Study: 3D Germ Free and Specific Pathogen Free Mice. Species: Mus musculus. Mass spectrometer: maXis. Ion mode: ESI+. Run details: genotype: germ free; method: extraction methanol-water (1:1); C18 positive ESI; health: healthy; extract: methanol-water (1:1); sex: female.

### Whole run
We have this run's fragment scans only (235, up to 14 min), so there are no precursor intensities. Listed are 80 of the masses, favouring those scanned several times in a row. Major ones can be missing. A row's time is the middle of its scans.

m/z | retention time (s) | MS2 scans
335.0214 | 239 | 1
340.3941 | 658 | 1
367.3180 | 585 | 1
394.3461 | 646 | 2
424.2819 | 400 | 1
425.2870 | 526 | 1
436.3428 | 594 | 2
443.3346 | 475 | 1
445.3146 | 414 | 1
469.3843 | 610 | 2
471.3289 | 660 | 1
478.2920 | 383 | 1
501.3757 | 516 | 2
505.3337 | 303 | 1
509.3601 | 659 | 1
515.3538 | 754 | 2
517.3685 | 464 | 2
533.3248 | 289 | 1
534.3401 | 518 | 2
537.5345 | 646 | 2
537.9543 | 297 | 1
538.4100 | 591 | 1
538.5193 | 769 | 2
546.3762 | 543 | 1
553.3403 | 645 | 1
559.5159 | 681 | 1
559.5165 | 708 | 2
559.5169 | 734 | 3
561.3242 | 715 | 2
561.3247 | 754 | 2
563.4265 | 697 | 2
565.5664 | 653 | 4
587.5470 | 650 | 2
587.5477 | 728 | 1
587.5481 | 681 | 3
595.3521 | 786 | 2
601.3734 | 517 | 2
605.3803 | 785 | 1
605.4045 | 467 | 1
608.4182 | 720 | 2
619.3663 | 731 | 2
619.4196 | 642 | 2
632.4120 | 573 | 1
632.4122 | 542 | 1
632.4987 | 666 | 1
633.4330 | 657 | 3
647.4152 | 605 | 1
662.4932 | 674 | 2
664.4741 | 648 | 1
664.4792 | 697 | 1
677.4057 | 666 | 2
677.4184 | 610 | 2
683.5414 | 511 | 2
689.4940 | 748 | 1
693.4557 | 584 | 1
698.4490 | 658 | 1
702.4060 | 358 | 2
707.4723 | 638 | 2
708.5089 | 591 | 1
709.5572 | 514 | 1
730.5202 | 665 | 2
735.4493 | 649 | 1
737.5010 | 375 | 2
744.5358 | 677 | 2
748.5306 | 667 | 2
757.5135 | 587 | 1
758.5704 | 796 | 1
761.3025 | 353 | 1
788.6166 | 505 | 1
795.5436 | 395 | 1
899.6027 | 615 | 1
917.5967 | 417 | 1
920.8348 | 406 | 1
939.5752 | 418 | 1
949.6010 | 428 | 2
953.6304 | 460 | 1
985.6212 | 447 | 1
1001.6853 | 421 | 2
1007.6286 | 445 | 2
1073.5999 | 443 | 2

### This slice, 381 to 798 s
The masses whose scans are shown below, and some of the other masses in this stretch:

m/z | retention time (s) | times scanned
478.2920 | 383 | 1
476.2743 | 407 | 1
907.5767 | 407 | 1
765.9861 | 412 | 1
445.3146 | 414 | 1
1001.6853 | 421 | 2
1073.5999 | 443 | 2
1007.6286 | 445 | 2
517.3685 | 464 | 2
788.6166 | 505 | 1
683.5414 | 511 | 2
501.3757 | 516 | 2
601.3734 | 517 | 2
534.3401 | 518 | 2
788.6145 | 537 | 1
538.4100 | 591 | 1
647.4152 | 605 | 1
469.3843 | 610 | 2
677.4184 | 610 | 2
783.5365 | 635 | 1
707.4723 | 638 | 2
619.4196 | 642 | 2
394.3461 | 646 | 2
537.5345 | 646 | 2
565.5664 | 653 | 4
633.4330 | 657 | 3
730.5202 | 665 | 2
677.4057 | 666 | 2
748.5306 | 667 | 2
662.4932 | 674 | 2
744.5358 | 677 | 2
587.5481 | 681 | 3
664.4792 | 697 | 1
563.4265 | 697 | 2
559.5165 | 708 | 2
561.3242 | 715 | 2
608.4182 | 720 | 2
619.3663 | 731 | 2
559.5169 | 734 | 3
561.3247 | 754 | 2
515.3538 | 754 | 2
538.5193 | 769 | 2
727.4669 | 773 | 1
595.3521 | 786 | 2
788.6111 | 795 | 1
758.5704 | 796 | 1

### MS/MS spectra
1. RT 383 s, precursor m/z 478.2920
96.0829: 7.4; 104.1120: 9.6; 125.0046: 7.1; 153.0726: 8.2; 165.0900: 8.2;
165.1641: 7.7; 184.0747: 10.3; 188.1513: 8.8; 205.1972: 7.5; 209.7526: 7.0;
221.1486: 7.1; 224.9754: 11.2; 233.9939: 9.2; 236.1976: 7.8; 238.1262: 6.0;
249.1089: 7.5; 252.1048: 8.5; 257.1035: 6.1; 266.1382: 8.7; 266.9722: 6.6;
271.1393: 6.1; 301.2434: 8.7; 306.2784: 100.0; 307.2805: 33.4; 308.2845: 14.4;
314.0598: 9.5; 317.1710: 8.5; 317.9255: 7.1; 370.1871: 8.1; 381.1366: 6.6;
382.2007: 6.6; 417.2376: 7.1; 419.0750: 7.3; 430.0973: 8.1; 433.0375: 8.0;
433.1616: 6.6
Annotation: Ion formula C23H45NO7P+; adduct and structure open. Likely class: Glycerophospholipids.
Chance of each structure for C23H44NO7P [M+H]+:
0.37 GP-NAE 18:2, CCCCCC=CCC=CCCCCCCCC(=O)NCCOP(=O)(O)OCC(O)CO
0.05 CCCCCC=CCC=CCCCCCCCC(=O)C(CN)OP(=O)(O)OCC(O)CO
0.58 other

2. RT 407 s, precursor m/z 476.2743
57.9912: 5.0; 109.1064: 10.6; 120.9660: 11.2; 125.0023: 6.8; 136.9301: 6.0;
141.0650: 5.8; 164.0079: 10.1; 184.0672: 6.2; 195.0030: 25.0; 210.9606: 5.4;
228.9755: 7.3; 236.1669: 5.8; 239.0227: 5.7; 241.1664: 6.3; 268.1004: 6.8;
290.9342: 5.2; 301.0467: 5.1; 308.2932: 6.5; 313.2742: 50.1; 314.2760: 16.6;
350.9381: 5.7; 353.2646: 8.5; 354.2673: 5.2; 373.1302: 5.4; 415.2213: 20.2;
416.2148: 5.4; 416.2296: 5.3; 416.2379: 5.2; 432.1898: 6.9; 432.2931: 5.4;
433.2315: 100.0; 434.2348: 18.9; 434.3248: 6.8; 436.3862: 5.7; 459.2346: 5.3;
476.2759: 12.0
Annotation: Ion formula C21H44NNaO7P+; adduct and structure open. Likely class: Glycerophospholipids.

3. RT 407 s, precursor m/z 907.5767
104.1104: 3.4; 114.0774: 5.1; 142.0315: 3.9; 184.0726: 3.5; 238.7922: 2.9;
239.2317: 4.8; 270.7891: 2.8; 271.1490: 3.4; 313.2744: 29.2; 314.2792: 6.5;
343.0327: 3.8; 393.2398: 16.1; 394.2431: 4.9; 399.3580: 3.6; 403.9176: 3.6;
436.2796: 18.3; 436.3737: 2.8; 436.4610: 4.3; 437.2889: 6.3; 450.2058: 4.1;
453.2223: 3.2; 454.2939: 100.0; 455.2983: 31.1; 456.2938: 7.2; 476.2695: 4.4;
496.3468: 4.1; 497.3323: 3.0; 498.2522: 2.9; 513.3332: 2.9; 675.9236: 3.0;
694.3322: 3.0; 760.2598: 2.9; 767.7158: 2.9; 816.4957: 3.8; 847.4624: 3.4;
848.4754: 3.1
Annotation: Ion formula C42H89N2O14P2+; adduct and structure open. Likely class: Glycerophospholipids.

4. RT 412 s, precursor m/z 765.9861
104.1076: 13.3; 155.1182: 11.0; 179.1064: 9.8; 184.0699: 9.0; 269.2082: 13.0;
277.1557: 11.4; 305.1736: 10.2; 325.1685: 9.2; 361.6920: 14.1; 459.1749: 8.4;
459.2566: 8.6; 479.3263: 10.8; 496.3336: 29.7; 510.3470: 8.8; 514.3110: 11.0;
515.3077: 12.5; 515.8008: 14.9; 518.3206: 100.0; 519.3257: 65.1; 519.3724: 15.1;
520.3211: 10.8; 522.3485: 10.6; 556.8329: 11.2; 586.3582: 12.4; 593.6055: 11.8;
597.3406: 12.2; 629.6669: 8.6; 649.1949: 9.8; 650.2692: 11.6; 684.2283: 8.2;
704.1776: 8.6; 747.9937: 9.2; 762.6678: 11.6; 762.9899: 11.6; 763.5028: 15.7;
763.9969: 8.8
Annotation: By mass alone: 155.1182 C8H15N2O+, 104.1076 C5H14NO+. No confident formula. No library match.

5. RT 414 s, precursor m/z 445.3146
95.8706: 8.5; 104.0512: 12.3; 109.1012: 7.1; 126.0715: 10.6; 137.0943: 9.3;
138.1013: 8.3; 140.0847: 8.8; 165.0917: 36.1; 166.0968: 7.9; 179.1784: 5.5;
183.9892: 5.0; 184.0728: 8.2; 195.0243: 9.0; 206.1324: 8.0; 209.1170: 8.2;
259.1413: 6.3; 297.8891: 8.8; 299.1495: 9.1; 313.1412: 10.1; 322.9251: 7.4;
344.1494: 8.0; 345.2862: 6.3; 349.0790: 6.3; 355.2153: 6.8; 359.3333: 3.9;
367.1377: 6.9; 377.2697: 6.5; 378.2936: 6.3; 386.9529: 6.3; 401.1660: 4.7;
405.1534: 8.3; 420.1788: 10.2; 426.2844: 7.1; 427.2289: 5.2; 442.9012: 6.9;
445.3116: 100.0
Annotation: By mass alone: 165.0917 C10H13O2+, 109.1012 C8H13+. No confident formula. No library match.

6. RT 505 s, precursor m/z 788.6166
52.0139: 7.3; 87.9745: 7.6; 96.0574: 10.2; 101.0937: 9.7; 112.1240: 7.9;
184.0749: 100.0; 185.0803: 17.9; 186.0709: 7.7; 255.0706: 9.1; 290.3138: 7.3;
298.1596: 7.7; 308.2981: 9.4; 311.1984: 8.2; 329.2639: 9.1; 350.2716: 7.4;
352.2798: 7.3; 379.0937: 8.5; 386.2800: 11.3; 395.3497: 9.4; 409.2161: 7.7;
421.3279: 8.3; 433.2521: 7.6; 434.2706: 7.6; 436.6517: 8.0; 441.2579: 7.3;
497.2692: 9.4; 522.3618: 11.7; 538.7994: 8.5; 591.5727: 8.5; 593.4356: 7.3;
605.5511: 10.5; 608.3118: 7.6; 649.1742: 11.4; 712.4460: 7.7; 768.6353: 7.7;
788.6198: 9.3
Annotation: [M+H]+ of PC 36:1, C44H86NO8P (rule-based lipid annotation).

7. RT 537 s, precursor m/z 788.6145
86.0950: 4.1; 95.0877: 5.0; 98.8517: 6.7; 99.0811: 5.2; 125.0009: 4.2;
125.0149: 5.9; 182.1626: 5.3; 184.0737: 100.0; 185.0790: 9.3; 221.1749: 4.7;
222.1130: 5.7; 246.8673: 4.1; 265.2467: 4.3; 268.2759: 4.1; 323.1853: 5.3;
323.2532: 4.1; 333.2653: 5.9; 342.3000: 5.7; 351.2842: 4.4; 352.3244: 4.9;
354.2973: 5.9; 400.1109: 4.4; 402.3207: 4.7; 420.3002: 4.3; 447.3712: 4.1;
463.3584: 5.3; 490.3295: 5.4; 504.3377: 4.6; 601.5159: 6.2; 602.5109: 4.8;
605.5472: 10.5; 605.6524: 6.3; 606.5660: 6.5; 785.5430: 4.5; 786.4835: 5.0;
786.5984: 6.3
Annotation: PC 36:1, C44H86NO8P, [M+H]+; phosphatidylcholine by its class-specific fragments.

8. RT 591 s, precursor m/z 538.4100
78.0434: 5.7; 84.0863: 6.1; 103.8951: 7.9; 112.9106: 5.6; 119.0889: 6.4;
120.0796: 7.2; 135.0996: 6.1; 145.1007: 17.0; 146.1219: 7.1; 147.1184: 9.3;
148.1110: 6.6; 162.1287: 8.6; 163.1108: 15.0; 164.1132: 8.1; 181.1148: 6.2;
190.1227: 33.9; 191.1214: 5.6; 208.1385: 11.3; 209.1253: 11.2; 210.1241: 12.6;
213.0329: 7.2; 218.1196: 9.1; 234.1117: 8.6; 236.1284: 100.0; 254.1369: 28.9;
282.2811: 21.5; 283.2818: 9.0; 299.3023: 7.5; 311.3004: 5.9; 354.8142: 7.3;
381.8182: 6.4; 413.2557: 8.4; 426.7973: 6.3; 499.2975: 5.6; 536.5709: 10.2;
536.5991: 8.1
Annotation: Ion formula C31H56NO6+; adduct and structure open.
Chance of each structure:
0.14 Malyngamide E, CCCCCCCC(C)CC(CC=CCCC(=O)NC(COC)C(O)C1=CC(C)C(O)C(C)(C)C1=O)OC as [M+H]+
0.04 CCCCCCCC(C)CC(CC=CCCC(=O)NCC(O)(COC)C1=CC(C)C(O)C(C)(C)C1=O)OC as [M+H]+
0.03 CC(C)CCCC(C)C1CCC2C3C(O)CC4CC(OC(=O)CCC(=O)O)CCC4(C)C3CC(O)C12C as [M+NH4]+
0.79 other

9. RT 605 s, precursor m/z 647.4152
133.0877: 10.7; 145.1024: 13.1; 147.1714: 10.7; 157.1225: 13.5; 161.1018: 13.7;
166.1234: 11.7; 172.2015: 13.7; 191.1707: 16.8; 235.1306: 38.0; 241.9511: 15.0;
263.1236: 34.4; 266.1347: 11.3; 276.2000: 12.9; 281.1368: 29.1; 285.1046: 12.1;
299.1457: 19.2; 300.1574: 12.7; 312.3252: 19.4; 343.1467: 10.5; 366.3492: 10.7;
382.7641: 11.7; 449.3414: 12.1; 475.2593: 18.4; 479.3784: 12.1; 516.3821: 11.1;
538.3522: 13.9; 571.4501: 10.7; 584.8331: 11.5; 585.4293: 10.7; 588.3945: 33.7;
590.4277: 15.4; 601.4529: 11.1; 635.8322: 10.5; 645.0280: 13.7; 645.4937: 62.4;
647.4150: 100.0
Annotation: By mass alone: 166.1234 C10H16NO+, 157.1225 C9H17O2+. No confident formula. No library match.

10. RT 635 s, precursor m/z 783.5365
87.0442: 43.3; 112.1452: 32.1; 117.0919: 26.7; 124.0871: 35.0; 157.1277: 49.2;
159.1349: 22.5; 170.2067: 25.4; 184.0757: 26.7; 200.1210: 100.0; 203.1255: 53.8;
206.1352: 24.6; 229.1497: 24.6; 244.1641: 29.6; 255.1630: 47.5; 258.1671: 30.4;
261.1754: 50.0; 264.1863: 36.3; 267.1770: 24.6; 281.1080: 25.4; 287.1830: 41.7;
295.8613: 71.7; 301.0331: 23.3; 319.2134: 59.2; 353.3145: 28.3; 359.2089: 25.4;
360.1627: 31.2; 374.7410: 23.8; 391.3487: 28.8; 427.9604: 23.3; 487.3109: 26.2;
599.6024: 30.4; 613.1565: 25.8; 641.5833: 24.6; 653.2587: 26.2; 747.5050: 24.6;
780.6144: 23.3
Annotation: By mass alone: 117.0919 C6H13O2+, 87.0442 C4H7O2+. No confident formula. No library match.

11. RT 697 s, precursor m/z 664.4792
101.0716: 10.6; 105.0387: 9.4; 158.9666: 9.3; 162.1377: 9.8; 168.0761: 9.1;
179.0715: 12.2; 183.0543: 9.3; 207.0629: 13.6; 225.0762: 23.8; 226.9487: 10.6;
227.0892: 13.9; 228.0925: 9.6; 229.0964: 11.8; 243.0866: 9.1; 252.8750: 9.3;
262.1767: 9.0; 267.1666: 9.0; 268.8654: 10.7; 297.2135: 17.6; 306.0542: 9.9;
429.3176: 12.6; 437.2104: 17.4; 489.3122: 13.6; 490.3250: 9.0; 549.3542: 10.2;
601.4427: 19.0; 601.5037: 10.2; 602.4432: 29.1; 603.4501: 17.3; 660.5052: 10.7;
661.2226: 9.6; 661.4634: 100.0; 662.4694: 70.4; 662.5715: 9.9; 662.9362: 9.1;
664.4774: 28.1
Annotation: By mass alone: 168.0761 C7H10N3O2+, 101.0716 C4H9N2O+. No confident formula. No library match.

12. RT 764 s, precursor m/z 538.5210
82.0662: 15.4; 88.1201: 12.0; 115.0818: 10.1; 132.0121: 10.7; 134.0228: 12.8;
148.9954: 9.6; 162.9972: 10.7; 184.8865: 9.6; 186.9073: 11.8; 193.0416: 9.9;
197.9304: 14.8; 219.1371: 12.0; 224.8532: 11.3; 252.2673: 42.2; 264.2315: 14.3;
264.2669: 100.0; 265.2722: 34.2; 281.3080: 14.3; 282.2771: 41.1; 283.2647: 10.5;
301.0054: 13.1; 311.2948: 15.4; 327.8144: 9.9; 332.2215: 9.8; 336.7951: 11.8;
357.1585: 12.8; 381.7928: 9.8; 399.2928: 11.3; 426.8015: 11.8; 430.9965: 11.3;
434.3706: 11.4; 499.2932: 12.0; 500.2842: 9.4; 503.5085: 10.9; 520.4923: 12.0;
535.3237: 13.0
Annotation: Fragments are those of a ceramide. Mass fits Cer 18:1;O2/16:0, C34H67NO3, as [M+H]+.

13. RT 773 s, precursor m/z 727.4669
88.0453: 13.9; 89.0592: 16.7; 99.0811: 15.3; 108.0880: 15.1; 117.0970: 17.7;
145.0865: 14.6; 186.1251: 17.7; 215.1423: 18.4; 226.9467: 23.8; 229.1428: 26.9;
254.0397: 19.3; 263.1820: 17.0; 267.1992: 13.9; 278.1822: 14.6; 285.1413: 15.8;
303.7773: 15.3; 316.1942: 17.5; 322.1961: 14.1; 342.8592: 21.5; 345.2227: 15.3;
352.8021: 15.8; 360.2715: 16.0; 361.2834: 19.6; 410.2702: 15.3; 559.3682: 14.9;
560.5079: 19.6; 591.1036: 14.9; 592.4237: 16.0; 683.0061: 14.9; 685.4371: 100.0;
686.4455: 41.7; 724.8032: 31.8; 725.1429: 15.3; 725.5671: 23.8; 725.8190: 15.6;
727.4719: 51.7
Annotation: By mass alone: 145.0865 C7H13O3+, 99.0811 C6H11O+, 89.0592 C4H9O2+. No confident formula. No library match.

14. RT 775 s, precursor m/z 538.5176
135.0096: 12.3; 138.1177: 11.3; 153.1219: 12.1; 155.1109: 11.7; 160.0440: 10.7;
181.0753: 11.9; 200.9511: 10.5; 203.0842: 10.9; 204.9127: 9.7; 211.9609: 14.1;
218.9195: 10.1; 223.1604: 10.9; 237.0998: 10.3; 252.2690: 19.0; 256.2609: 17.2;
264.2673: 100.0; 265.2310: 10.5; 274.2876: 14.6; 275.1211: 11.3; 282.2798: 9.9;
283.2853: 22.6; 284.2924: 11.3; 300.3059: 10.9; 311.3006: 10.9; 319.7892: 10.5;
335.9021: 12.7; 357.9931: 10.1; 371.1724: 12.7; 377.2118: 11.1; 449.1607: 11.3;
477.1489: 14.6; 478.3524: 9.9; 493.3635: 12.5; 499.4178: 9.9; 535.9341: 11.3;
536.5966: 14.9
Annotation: Fragments are those of a ceramide. Mass fits Cer 18:1;O2/16:0, C34H67NO3, as [M+H]+.

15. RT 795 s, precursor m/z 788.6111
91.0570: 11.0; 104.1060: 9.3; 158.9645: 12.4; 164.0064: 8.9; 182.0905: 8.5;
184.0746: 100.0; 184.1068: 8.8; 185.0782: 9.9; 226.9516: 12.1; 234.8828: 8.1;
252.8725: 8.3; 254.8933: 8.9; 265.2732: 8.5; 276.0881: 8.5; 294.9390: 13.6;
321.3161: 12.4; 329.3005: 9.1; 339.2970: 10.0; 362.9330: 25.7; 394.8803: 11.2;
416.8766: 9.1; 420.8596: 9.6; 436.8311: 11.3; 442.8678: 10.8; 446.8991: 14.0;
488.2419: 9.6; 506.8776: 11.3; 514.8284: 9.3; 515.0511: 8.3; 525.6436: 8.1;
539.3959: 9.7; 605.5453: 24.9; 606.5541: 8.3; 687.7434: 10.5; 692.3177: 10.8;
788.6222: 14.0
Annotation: PC 36:1, C44H86NO8P, [M+H]+; phosphatidylcholine by its class-specific fragments.

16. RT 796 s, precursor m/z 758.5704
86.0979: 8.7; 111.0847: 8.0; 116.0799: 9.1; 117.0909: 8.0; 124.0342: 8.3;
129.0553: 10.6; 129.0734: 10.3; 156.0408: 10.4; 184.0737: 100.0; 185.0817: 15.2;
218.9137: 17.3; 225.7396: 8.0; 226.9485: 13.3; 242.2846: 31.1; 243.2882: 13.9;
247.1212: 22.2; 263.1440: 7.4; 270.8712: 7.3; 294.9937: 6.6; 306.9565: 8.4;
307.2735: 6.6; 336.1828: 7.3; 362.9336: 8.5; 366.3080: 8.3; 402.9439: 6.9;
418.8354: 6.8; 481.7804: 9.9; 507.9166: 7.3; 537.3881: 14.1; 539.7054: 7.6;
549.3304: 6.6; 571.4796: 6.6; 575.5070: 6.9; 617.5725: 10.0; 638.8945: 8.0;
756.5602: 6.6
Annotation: Lipid: PC 34:2 (C42H80NO8P, [M+H]+).

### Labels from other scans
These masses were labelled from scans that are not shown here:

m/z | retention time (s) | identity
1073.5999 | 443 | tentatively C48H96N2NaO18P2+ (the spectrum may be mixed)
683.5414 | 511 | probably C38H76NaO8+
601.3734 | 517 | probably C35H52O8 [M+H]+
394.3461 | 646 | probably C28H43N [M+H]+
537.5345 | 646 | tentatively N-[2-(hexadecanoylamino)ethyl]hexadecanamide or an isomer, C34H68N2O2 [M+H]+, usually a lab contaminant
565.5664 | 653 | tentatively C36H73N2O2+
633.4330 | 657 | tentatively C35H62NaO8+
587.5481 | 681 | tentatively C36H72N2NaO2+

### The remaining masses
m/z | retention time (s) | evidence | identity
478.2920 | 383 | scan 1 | C23H45NO7P+
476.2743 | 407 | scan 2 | C21H44NNaO7P+
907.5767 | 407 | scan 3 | C42H89N2O14P2+
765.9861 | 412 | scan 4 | no label
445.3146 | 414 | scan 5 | no label
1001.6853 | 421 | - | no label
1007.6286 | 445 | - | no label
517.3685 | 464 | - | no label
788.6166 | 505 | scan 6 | PC 36:1, C44H86NO8P [M+H]+
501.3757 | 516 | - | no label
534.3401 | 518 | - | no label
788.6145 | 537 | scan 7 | PC 36:1, C44H86NO8P [M+H]+
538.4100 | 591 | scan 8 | C31H56NO6+
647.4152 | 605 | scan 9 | no label
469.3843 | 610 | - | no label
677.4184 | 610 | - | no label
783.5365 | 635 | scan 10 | no label
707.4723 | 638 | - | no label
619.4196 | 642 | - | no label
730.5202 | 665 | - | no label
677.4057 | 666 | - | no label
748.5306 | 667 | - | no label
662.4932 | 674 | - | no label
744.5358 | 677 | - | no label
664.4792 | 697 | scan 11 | no label
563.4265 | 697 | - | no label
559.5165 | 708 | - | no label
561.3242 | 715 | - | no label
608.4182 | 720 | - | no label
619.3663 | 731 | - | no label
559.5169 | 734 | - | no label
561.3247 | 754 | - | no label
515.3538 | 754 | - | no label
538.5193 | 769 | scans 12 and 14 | Cer 18:1;O2/16:0, C34H67NO3 [M+H]+
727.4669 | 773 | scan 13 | no label
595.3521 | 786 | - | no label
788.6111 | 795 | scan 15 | PC 36:1, C44H86NO8P [M+H]+
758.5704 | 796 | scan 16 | PC 34:2, C42H80NO8P [M+H]+